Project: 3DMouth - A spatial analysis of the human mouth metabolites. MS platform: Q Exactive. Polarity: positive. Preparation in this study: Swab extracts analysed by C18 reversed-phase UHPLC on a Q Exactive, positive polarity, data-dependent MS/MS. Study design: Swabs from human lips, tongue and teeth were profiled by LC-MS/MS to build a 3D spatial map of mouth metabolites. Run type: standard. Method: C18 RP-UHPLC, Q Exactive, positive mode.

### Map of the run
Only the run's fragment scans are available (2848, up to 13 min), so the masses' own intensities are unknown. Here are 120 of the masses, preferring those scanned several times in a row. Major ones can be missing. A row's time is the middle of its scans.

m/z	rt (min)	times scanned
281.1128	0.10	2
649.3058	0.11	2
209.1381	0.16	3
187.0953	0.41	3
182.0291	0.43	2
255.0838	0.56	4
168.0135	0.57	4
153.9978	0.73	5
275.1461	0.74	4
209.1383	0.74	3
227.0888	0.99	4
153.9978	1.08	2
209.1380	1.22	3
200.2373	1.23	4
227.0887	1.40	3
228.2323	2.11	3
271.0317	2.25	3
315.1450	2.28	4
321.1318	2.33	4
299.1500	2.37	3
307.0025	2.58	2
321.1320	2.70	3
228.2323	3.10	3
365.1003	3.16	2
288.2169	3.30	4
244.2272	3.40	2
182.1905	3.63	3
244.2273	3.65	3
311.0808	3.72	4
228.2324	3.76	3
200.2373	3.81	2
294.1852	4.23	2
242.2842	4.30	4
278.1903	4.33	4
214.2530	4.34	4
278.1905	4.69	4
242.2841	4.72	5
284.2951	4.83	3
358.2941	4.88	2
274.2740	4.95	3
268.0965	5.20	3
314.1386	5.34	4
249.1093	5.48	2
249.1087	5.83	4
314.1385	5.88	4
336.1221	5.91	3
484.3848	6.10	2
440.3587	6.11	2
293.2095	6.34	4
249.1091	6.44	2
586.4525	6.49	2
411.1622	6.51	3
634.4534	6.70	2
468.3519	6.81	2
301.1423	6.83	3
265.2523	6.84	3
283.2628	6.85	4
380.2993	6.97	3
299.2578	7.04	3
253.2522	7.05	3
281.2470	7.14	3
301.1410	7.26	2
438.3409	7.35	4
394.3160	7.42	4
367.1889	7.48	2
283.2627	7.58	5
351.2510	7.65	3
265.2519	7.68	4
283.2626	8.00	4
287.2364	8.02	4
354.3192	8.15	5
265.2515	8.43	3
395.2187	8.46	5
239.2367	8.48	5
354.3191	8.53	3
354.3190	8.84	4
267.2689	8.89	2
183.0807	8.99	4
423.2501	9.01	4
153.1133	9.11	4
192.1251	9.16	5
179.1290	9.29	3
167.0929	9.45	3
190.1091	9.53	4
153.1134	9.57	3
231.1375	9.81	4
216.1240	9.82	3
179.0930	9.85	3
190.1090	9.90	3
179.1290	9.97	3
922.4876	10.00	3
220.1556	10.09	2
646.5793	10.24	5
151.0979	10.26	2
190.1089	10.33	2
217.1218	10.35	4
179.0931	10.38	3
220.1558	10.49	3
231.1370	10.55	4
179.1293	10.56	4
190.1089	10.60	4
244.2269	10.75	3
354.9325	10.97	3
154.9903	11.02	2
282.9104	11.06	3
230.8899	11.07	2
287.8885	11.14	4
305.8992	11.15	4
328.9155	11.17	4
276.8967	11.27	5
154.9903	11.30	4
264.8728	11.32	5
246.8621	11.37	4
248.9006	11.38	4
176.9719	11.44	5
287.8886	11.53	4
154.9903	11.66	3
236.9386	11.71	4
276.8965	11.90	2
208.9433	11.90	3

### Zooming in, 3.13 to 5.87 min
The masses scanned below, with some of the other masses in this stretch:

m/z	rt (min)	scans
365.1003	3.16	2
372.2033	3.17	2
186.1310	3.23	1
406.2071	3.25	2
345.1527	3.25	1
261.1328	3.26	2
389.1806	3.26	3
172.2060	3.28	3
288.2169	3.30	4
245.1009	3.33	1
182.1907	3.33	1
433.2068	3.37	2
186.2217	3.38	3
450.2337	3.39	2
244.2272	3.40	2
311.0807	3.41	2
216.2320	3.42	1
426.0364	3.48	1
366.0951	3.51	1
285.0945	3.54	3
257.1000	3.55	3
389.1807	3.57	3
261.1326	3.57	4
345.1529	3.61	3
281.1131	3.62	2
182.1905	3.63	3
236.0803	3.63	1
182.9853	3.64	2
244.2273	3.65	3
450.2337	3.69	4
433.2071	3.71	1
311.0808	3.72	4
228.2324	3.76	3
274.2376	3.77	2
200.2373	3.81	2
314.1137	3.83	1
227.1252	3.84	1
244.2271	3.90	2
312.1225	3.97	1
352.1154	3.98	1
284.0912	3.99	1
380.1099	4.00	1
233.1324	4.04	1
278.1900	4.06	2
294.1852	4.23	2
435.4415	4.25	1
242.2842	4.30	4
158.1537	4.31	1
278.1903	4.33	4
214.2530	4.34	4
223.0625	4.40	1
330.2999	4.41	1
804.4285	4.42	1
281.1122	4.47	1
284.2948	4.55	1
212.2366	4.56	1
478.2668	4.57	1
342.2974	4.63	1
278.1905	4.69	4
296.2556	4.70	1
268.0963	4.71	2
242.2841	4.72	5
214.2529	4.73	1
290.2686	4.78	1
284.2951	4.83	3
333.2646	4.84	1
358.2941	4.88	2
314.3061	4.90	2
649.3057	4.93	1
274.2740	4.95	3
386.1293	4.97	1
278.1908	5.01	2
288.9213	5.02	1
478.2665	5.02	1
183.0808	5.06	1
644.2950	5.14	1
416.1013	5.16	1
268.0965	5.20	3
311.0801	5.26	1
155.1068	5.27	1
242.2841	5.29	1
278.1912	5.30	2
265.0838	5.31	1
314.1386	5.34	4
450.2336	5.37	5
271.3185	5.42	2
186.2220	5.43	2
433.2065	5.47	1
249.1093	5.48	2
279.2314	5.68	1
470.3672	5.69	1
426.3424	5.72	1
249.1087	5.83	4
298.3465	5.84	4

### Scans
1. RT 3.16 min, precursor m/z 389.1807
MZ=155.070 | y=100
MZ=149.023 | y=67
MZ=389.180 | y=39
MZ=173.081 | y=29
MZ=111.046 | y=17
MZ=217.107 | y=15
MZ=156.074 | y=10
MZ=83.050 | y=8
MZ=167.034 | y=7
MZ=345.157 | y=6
Tentatively 1,4,7,14,17-pentaoxacyclotricosane-8,13,18,23-tetrone, O=C1CCCCC(=O)OCCOC(=O)CCCCC(=O)OCCOCCO1 (C18H28O9, [M+H]+).
Peaks:
  83.050 = C5H7O+
  111.046 = C6H7O2+
  149.023 = C8H5O3+
  155.070 = C8H11O3+
  167.034 = C8H7O4+
  173.081 = C8H13O4+
  217.107 = C10H17O5+
  345.157 = C16H25O8+
  389.180 = precursor
Structure candidates for C18H28O9 [M+H]+, most likely first:
  1,4,7,14,17-pentaoxacyclotricosane-8,13,18,23-tetrone, O=C1CCCCC(=O)OCCOC(=O)CCCCC(=O)OCCOCCO1: 0.65
  other: 0.35

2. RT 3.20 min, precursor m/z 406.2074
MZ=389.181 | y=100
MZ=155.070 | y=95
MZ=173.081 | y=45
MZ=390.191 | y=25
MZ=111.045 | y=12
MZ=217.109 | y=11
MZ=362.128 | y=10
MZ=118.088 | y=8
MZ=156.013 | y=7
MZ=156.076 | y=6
[M+NH4]+ of C18H28O9; a weak lead is 1,4,7,14,17-pentaoxacyclotricosane-8,13,18,23-tetrone, O=C1CCCCC(=O)OCCOC(=O)CCCCC(=O)OCCOCCO1 or something close to it.
Peaks:
  111.045 = C6H7O2+
  155.070 = C8H11O3+
  173.081 = C8H13O4+
  217.109 = C10H17O5+
  389.181 = C18H29O9+
Structure candidates for C18H28O9 [M+NH4]+, most likely first:
  1,4,7,14,17-pentaoxacyclotricosane-8,13,18,23-tetrone, O=C1CCCCC(=O)OCCOC(=O)CCCCC(=O)OCCOCCO1: 0.38
  other: 0.62

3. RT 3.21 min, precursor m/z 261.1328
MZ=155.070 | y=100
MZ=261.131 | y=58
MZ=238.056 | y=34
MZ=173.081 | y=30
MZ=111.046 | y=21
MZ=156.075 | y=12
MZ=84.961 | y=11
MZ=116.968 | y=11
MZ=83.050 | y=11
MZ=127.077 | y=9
Likely magnesium adduct ion: MgC12H19N3O2+.

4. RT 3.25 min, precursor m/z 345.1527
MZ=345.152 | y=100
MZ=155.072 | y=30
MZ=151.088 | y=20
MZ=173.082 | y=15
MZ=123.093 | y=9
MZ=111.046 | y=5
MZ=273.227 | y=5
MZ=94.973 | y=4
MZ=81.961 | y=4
Small ions: 123.093 C7H11N2+, 111.046 C6H7O2+.

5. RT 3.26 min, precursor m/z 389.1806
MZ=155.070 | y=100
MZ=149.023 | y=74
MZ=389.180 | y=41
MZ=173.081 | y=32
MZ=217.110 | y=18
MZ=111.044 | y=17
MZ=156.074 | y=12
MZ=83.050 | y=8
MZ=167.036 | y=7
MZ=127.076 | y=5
Tentatively 1,4,7,14,17-pentaoxacyclotricosane-8,13,18,23-tetrone, O=C1CCCCC(=O)OCCOC(=O)CCCCC(=O)OCCOCCO1 (C18H28O9, [M+H]+).
Peaks:
  83.050 = C5H7O+
  111.044 = C6H7O2+
  127.076 = C7H11O2+
  149.023 = C8H5O3+
  155.070 = C8H11O3+
  167.036 = C8H7O4+
  173.081 = C8H13O4+
  389.180 = precursor
Structure candidates for C18H28O9 [M+H]+, most likely first:
  1,4,7,14,17-pentaoxacyclotricosane-8,13,18,23-tetrone, O=C1CCCCC(=O)OCCOC(=O)CCCCC(=O)OCCOCCO1: 0.65
  other: 0.35

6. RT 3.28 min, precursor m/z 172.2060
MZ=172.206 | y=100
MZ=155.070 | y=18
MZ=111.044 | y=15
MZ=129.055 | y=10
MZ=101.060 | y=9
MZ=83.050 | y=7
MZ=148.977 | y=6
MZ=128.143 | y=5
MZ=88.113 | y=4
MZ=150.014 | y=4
Best ion formula, uncertain: C11H26N+. This spectrum alone may not be enough to confirm it.

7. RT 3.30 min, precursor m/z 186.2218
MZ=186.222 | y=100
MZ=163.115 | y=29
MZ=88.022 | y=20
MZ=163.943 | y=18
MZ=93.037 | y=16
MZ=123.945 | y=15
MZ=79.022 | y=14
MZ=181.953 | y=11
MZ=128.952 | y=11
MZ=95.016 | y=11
Best ion formula, uncertain: C12H28N+. May be an in-source fragment. Some main peaks are unassigned, so the spectrum may be mixed.

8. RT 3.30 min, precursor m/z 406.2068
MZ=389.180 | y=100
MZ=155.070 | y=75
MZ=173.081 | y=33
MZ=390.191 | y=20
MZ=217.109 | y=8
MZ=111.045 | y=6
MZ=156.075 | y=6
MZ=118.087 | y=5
[M+NH4]+ of C18H28O9; a weak lead is 1,4,7,14,17-pentaoxacyclotricosane-8,13,18,23-tetrone, O=C1CCCCC(=O)OCCOC(=O)CCCCC(=O)OCCOCCO1 or something close to it. Likely class: Carboxylic acids and derivatives.
Peaks:
  111.045 = C6H7O2+
  155.070 = C8H11O3+
  173.081 = C8H13O4+
  217.109 = C10H17O5+
  389.180 = C18H29O9+
Structure candidates for C18H28O9 [M+NH4]+, most likely first:
  1,4,7,14,17-pentaoxacyclotricosane-8,13,18,23-tetrone, O=C1CCCCC(=O)OCCOC(=O)CCCCC(=O)OCCOCCO1: 0.38
  other: 0.62

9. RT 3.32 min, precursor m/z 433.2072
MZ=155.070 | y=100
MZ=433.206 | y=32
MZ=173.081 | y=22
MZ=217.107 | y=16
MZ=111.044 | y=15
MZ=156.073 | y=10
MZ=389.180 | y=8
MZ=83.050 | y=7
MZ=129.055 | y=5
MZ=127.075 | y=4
Tentatively 1,4,7,14,17,20-hexaoxacyclohexacosane-8,13,21,26-tetrone, O=C1CCCCC(=O)OCCOCCOC(=O)CCCCC(=O)OCCOCCO1 (C20H32O10, [M+H]+).
Peaks:
  83.050 = C5H7O+
  111.044 = C6H7O2+
  127.075 = C7H11O2+
  129.055 = C6H9O3+
  155.070 = C8H11O3+
  173.081 = C8H13O4+
  217.107 = C10H17O5+
  389.180 = C18H29O9+
  433.206 = precursor
Structure candidates for C20H32O10 [M+H]+, most likely first:
  1,4,7,14,17,20-hexaoxacyclohexacosane-8,13,21,26-tetrone, O=C1CCCCC(=O)OCCOCCOC(=O)CCCCC(=O)OCCOCCO1: 0.67
  other: 0.33

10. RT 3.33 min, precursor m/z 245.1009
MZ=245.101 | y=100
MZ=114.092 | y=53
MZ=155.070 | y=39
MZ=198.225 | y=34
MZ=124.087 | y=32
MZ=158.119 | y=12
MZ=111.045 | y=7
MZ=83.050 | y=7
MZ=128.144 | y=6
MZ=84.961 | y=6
Small ions: 83.050 C5H7O+.

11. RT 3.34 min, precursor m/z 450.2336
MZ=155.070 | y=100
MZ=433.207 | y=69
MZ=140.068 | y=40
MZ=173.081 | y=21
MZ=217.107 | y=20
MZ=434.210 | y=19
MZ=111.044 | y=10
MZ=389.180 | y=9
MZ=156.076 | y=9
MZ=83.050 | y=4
Likely 1,4,7,14,17,20-hexaoxacyclohexacosane-8,13,21,26-tetrone, O=C1CCCCC(=O)OCCOCCOC(=O)CCCCC(=O)OCCOCCO1 (C20H32O10, [M+NH4]+).
Peaks:
  111.044 = C6H7O2+
  155.070 = C8H11O3+
  173.081 = C8H13O4+
  217.107 = C10H17O5+
  389.180 = C18H29O9+
  433.207 = C20H33O10+
Structure candidates for C20H32O10 [M+NH4]+, most likely first:
  1,4,7,14,17,20-hexaoxacyclohexacosane-8,13,21,26-tetrone, O=C1CCCCC(=O)OCCOCCOC(=O)CCCCC(=O)OCCOCCO1: 0.73
  other: 0.27

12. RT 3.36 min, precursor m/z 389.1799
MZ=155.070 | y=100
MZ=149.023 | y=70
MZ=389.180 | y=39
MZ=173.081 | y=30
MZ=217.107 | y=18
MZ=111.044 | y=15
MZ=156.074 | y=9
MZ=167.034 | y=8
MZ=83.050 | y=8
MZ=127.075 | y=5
Tentatively 1,4,7,14,17-pentaoxacyclotricosane-8,13,18,23-tetrone, O=C1CCCCC(=O)OCCOC(=O)CCCCC(=O)OCCOCCO1 (C18H28O9, [M+H]+).
Peaks:
  83.050 = C5H7O+
  111.044 = C6H7O2+
  127.075 = C7H11O2+
  149.023 = C8H5O3+
  155.070 = C8H11O3+
  167.034 = C8H7O4+
  173.081 = C8H13O4+
  217.107 = C10H17O5+
  389.180 = precursor
Structure candidates for C18H28O9 [M+H]+, most likely first:
  1,4,7,14,17-pentaoxacyclotricosane-8,13,18,23-tetrone, O=C1CCCCC(=O)OCCOC(=O)CCCCC(=O)OCCOCCO1: 0.65
  other: 0.35

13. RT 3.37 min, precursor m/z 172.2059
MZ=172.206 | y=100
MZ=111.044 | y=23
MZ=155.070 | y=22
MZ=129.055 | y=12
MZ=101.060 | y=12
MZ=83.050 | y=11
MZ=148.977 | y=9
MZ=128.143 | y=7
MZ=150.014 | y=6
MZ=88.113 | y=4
Best ion formula, uncertain: C11H26N+. This spectrum alone may not be enough to confirm it.

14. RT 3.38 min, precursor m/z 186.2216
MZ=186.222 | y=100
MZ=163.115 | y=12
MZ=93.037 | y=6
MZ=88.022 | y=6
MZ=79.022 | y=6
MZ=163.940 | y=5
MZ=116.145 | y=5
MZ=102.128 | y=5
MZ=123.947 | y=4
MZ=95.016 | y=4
Best ion formula, uncertain: C12H28N+. This spectrum alone may not be enough to confirm it.

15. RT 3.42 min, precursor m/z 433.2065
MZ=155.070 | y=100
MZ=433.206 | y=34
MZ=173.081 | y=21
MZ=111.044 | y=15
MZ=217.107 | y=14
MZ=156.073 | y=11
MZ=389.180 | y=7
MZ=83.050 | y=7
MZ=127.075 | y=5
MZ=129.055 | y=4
Tentatively 1,4,7,14,17,20-hexaoxacyclohexacosane-8,13,21,26-tetrone, O=C1CCCCC(=O)OCCOCCOC(=O)CCCCC(=O)OCCOCCO1 (C20H32O10, [M+H]+).
Peaks:
  83.050 = C5H7O+
  111.044 = C6H7O2+
  127.075 = C7H11O2+
  155.070 = C8H11O3+
  173.081 = C8H13O4+
  217.107 = C10H17O5+
  389.180 = C18H29O9+
  433.206 = precursor
Structure candidates for C20H32O10 [M+H]+, most likely first:
  1,4,7,14,17,20-hexaoxacyclohexacosane-8,13,21,26-tetrone, O=C1CCCCC(=O)OCCOCCOC(=O)CCCCC(=O)OCCOCCO1: 0.67
  other: 0.33

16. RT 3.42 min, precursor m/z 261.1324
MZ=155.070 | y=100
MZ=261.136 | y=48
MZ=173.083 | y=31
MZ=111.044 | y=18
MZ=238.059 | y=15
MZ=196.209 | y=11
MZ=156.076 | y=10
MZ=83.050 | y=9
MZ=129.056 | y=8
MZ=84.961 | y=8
Likely magnesium adduct ion: MgC12H19N3O2+.

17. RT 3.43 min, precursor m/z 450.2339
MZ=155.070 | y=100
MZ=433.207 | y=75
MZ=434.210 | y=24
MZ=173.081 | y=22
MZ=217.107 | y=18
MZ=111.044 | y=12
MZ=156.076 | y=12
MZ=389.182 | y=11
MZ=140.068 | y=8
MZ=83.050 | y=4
Likely 1,4,7,14,17,20-hexaoxacyclohexacosane-8,13,21,26-tetrone, O=C1CCCCC(=O)OCCOCCOC(=O)CCCCC(=O)OCCOCCO1 (C20H32O10, [M+NH4]+).
Peaks:
  83.050 = C5H7O+
  111.044 = C6H7O2+
  155.070 = C8H11O3+
  173.081 = C8H13O4+
  217.107 = C10H17O5+
  389.182 = C18H29O9+
  433.207 = C20H33O10+
Structure candidates for C20H32O10 [M+NH4]+, most likely first:
  1,4,7,14,17,20-hexaoxacyclohexacosane-8,13,21,26-tetrone, O=C1CCCCC(=O)OCCOCCOC(=O)CCCCC(=O)OCCOCCO1: 0.74
  other: 0.26

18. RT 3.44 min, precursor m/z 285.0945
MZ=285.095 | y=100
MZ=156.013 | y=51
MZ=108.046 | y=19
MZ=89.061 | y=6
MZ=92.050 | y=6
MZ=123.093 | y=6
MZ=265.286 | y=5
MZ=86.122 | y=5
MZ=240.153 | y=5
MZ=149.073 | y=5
Best ion formula, uncertain: C11H18NaO7+. Another ion of the same compound would help confirm this.

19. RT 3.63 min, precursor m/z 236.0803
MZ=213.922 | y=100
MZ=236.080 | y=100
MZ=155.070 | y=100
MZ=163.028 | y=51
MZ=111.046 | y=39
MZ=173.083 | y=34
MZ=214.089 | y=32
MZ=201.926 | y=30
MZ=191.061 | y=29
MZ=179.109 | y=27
Small ions: 111.046 C6H7O2+.

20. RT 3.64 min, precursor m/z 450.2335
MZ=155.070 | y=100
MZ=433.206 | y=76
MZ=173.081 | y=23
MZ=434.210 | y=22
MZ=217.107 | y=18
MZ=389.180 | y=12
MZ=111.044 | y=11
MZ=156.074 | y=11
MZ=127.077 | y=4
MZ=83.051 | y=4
Likely 1,4,7,14,17,20-hexaoxacyclohexacosane-8,13,21,26-tetrone, O=C1CCCCC(=O)OCCOCCOC(=O)CCCCC(=O)OCCOCCO1 (C20H32O10, [M+NH4]+).
Peaks:
  111.044 = C6H7O2+
  127.077 = C7H11O2+
  155.070 = C8H11O3+
  173.081 = C8H13O4+
  217.107 = C10H17O5+
  389.180 = C18H29O9+
  433.206 = C20H33O10+
Structure candidates for C20H32O10 [M+NH4]+, most likely first:
  1,4,7,14,17,20-hexaoxacyclohexacosane-8,13,21,26-tetrone, O=C1CCCCC(=O)OCCOCCOC(=O)CCCCC(=O)OCCOCCO1: 0.74
  other: 0.26

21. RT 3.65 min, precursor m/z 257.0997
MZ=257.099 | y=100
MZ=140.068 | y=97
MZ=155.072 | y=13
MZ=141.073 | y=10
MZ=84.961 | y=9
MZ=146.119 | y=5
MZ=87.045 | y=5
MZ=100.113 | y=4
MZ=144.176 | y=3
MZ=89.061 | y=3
Composition C10H18NaO6+; not identified further. Another ion of the same compound would help confirm this.

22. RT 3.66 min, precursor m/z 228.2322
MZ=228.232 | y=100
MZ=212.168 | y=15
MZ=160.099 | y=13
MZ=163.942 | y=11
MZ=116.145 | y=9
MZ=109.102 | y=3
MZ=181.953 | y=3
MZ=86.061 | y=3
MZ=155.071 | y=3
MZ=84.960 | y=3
Best ion formula, uncertain: C14H30NO+. A better scan would help confirm this.

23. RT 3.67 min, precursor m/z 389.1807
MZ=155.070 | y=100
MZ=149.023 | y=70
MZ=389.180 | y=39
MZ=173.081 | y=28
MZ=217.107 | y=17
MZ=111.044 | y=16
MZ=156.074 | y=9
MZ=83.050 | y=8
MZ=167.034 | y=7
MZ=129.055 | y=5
Tentatively 1,4,7,14,17-pentaoxacyclotricosane-8,13,18,23-tetrone, O=C1CCCCC(=O)OCCOC(=O)CCCCC(=O)OCCOCCO1 (C18H28O9, [M+H]+).
Peaks:
  83.050 = C5H7O+
  111.044 = C6H7O2+
  129.055 = C6H9O3+
  149.023 = C8H5O3+
  155.070 = C8H11O3+
  167.034 = C8H7O4+
  173.081 = C8H13O4+
  217.107 = C10H17O5+
  389.180 = precursor
Structure candidates for C18H28O9 [M+H]+, most likely first:
  1,4,7,14,17-pentaoxacyclotricosane-8,13,18,23-tetrone, O=C1CCCCC(=O)OCCOC(=O)CCCCC(=O)OCCOCCO1: 0.65
  other: 0.35

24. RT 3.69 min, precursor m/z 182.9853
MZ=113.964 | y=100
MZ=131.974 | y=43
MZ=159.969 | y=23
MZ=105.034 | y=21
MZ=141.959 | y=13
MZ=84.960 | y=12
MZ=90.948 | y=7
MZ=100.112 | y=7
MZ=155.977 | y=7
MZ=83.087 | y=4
Likely inorganic or metal-containing ion.

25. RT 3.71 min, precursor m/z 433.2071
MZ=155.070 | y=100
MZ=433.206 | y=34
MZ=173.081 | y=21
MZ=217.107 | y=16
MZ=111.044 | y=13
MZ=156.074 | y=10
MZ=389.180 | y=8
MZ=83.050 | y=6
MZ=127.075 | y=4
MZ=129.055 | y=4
Tentatively 1,4,7,14,17,20-hexaoxacyclohexacosane-8,13,21,26-tetrone, O=C1CCCCC(=O)OCCOCCOC(=O)CCCCC(=O)OCCOCCO1 (C20H32O10, [M+H]+). Likely class: Carboxylic acids and derivatives.
Peaks:
  83.050 = C5H7O+
  111.044 = C6H7O2+
  127.075 = C7H11O2+
  155.070 = C8H11O3+
  173.081 = C8H13O4+
  217.107 = C10H17O5+
  389.180 = C18H29O9+
  433.206 = precursor
Structure candidates for C20H32O10 [M+H]+, most likely first:
  1,4,7,14,17,20-hexaoxacyclohexacosane-8,13,21,26-tetrone, O=C1CCCCC(=O)OCCOCCOC(=O)CCCCC(=O)OCCOCCO1: 0.67
  other: 0.33

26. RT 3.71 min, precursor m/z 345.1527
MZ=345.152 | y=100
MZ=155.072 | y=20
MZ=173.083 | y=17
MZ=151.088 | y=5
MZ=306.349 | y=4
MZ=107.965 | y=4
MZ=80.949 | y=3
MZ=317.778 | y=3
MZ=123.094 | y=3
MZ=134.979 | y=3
Composition C14H26NaO8+; not identified further. Another ion of the same compound would help confirm this.

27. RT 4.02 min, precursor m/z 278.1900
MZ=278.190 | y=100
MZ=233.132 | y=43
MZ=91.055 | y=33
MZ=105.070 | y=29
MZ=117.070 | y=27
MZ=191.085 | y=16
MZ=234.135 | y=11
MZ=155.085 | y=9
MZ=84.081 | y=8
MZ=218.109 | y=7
Neutral formula C20H23N ([M+H]+); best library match Amitriptyline, SMILES c12ccccc1C(=CCCN(C)C)c1ccccc1CC2.
Peaks:
  84.081 = C5H10N+
  91.055 = C7H7+ benzyl/tropylium
  105.070 = C8H9+
  117.070 = C9H9+
  155.085 = C12H11+
  191.085 = C15H11+
  233.132 = C18H17+
  278.190 = precursor

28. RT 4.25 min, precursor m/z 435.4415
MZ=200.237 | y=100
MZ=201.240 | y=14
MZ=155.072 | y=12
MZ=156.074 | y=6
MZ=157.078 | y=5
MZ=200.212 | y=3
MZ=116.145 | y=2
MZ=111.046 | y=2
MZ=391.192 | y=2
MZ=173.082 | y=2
Ranked ion formulas (unconfirmed): C27H55N4+, score 0.19.

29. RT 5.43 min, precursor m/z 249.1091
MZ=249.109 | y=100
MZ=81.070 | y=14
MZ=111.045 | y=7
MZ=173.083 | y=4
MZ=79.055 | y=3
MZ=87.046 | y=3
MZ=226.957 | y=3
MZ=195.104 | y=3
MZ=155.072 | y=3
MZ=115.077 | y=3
Best ion formula, uncertain: C12H18NaO4+. A better scan would help confirm this.
Peaks:
  79.055 = C6H7+
  81.070 = C6H9+
  87.046 = C4H7O2+
  111.045 = C6H7O2+
  115.077 = C6H11O2+
  155.072 = C8H11O3+
  173.083 = C8H13O4+
  195.104 = C11H15O3+
  249.109 = precursor
Structure candidates for C12H18O4 [M+Na]+, most likely first:
  CCCCOC(=O)C1=CC(=O)CC(C)(C)O1: 0.18
  other: 0.82

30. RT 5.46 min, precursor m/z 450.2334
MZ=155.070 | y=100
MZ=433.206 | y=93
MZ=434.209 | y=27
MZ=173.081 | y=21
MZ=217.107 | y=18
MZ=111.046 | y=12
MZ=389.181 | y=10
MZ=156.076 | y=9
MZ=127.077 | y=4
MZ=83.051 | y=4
Likely 1,4,7,14,17,20-hexaoxacyclohexacosane-8,13,21,26-tetrone, O=C1CCCCC(=O)OCCOCCOC(=O)CCCCC(=O)OCCOCCO1 (C20H32O10, [M+NH4]+).
Peaks:
  111.046 = C6H7O2+
  155.070 = C8H11O3+
  173.081 = C8H13O4+
  217.107 = C10H17O5+
  389.181 = C18H29O9+
  433.206 = C20H33O10+
Structure candidates for C20H32O10 [M+NH4]+, most likely first:
  1,4,7,14,17,20-hexaoxacyclohexacosane-8,13,21,26-tetrone, O=C1CCCCC(=O)OCCOCCOC(=O)CCCCC(=O)OCCOCCO1: 0.74
  other: 0.26

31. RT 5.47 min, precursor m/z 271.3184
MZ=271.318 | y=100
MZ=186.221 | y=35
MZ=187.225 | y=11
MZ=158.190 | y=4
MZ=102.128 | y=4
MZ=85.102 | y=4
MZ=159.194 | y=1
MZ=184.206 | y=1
Best ion formula, uncertain: C18H40N+. What was isolated is the M+1 isotope of that ion.

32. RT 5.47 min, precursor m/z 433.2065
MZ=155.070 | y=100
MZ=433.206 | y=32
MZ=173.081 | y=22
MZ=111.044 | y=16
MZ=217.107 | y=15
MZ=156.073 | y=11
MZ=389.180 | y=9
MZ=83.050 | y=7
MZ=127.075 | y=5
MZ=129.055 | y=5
Tentatively 1,4,7,14,17,20-hexaoxacyclohexacosane-8,13,21,26-tetrone, O=C1CCCCC(=O)OCCOCCOC(=O)CCCCC(=O)OCCOCCO1 (C20H32O10, [M+H]+).
Peaks:
  83.050 = C5H7O+
  111.044 = C6H7O2+
  127.075 = C7H11O2+
  129.055 = C6H9O3+
  155.070 = C8H11O3+
  173.081 = C8H13O4+
  217.107 = C10H17O5+
  389.180 = C18H29O9+
  433.206 = precursor
Structure candidates for C20H32O10 [M+H]+, most likely first:
  1,4,7,14,17,20-hexaoxacyclohexacosane-8,13,21,26-tetrone, O=C1CCCCC(=O)OCCOCCOC(=O)CCCCC(=O)OCCOCCO1: 0.67
  other: 0.33

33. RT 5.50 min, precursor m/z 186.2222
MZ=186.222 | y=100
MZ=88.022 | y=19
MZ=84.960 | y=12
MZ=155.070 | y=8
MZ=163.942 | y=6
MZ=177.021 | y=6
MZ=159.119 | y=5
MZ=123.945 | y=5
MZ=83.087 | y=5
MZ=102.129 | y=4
Small ions: 102.129 C6H16N+.

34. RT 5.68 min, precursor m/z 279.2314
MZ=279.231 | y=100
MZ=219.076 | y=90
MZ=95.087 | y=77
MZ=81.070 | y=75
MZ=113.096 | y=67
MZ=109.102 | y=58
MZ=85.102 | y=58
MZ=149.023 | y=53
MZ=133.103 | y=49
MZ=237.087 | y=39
Composition C18H31O2+; not identified further. A better scan would help confirm this.
Peaks:
  81.070 = C6H9+
  85.102 = C6H13+
  95.087 = C7H11+
  109.102 = C8H13+
  113.096 = C7H13O+
  133.103 = C10H13+
  279.231 = precursor

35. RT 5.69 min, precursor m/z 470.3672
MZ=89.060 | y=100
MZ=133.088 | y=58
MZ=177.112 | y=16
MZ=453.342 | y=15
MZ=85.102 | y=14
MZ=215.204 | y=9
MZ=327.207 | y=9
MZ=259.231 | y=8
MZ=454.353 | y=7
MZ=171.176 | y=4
Tentatively CCCCCCCCCOCCOCCOCCOCCOCCOCCOCCO (C23H48O8, [M+NH4]+).
Peaks:
  85.102 = C6H13+
  89.060 = C4H9O2+
  133.088 = C6H13O3+
  177.112 = C8H17O4+
  453.342 = C23H49O8+
Structure candidates for C23H48O8 [M+NH4]+, most likely first:
  CCCCCCCCCOCCOCCOCCOCCOCCOCCOCCO: 0.62
  other: 0.38

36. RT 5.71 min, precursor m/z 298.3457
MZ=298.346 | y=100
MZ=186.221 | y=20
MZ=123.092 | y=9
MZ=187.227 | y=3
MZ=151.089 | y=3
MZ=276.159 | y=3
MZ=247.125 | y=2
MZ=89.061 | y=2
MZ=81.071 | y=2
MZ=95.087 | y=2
Best ion formula, uncertain: C20H44N+. A better scan would help confirm this.

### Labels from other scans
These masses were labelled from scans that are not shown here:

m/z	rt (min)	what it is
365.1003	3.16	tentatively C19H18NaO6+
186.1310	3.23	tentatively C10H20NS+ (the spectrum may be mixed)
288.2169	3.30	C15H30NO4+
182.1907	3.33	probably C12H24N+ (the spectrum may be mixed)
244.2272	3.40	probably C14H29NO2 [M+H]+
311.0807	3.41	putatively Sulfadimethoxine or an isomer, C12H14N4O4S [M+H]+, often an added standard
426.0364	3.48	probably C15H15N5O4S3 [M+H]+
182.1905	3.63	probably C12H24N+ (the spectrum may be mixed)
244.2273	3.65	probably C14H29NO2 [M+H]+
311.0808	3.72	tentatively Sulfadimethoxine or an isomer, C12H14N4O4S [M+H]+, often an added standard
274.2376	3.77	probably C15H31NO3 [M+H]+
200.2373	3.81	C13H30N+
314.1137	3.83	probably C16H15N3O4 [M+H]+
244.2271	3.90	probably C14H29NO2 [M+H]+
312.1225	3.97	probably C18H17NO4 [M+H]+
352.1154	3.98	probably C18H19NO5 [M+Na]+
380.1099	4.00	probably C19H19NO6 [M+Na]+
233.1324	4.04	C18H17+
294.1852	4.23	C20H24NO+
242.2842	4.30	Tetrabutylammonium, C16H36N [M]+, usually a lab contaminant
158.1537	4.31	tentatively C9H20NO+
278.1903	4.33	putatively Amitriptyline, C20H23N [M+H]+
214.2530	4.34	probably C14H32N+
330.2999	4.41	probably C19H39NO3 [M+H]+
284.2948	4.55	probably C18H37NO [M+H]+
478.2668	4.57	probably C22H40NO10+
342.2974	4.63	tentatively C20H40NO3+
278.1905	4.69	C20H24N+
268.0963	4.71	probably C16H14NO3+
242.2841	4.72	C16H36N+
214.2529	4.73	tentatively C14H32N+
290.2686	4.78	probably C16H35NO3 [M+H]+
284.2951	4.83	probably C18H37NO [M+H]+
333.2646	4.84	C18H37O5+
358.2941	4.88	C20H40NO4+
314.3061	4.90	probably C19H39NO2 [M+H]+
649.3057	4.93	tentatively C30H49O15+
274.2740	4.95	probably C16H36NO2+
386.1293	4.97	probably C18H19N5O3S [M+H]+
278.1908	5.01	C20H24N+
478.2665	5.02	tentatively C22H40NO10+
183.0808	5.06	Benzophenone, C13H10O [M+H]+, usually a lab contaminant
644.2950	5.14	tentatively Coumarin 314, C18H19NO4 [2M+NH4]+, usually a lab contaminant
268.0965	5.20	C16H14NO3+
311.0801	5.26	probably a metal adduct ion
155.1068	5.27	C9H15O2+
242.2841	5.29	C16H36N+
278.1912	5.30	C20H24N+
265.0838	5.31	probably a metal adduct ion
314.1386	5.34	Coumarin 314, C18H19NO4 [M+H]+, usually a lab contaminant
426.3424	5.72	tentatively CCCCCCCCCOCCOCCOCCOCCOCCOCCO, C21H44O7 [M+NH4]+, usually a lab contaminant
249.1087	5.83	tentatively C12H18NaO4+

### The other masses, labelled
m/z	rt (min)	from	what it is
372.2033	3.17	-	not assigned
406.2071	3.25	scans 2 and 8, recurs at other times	tentatively 1,4,7,14,17-pentaoxacyclotricosane-8,13,18,23-tetrone or an isomer, C18H28O9 [M+NH4]+, usually a lab contaminant (perhaps background, or a peak's tail)
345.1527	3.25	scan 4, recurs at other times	not assigned (perhaps background, or a peak's tail)
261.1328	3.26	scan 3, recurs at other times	probably a magnesium adduct ion (perhaps background, or a peak's tail)
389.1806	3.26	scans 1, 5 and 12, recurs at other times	tentatively 1,4,7,14,17-pentaoxacyclotricosane-8,13,18,23-tetrone, C18H28O9 [M+H]+, usually a lab contaminant (perhaps background, or a peak's tail)
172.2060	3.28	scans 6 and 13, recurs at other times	tentatively C11H26N+ (perhaps background, or a peak's tail)
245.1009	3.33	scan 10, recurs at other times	not assigned (perhaps background, or a peak's tail)
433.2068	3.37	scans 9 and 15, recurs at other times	tentatively 1,4,7,14,17,20-hexaoxacyclohexacosane-8,13,21,26-tetrone, C20H32O10 [M+H]+, usually a lab contaminant (perhaps background, or a peak's tail)
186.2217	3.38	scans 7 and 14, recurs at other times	tentatively C12H28N+ (the spectrum may be mixed) (perhaps background, or a peak's tail)
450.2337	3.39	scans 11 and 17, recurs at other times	likely 1,4,7,14,17,20-hexaoxacyclohexacosane-8,13,21,26-tetrone, C20H32O10 [M+NH4]+, usually a lab contaminant (perhaps background, or a peak's tail)
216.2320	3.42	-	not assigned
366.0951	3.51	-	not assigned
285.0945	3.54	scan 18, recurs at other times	tentatively C11H18NaO7+ (perhaps background, or a peak's tail)
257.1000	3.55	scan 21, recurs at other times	probably C10H18NaO6+ (perhaps background, or a peak's tail)
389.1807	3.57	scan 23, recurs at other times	tentatively 1,4,7,14,17-pentaoxacyclotricosane-8,13,18,23-tetrone, C18H28O9 [M+H]+, usually a lab contaminant (perhaps background, or a peak's tail)
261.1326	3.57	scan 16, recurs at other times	probably a magnesium adduct ion (perhaps background, or a peak's tail)
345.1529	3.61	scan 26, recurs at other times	probably C14H26NaO8+ (perhaps background, or a peak's tail)
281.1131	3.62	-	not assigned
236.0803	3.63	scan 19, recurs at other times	not assigned (perhaps background, or a peak's tail)
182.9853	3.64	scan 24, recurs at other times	probably an inorganic or metal-containing ion (perhaps background, or a peak's tail)
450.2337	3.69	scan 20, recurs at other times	likely 1,4,7,14,17,20-hexaoxacyclohexacosane-8,13,21,26-tetrone, C20H32O10 [M+NH4]+, usually a lab contaminant (perhaps background, or a peak's tail)
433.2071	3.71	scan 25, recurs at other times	tentatively 1,4,7,14,17,20-hexaoxacyclohexacosane-8,13,21,26-tetrone, C20H32O10 [M+H]+, usually a lab contaminant (perhaps background, or a peak's tail)
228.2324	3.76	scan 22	tentatively C14H30NO+
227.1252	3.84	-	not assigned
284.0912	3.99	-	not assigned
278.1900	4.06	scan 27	putatively Amitriptyline, C20H23N [M+H]+
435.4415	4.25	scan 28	not assigned
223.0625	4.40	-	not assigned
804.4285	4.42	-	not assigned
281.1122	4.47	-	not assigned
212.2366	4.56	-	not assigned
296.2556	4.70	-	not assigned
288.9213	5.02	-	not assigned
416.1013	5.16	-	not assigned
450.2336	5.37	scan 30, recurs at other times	likely 1,4,7,14,17,20-hexaoxacyclohexacosane-8,13,21,26-tetrone, C20H32O10 [M+NH4]+, usually a lab contaminant (perhaps background, or a peak's tail)
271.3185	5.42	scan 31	perhaps an isotope peak of C18H40N+
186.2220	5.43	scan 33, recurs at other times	not assigned (perhaps background, or a peak's tail)
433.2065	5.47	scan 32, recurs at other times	tentatively 1,4,7,14,17,20-hexaoxacyclohexacosane-8,13,21,26-tetrone, C20H32O10 [M+H]+, usually a lab contaminant (perhaps background, or a peak's tail)
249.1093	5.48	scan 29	tentatively C12H18NaO4+
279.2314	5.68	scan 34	probably C18H31O2+
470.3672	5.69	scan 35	tentatively CCCCCCCCCOCCOCCOCCOCCOCCOCCOCCO, C23H48O8 [M+NH4]+, usually a lab contaminant
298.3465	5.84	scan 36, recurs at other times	tentatively C20H44N+ (perhaps background, or a peak's tail)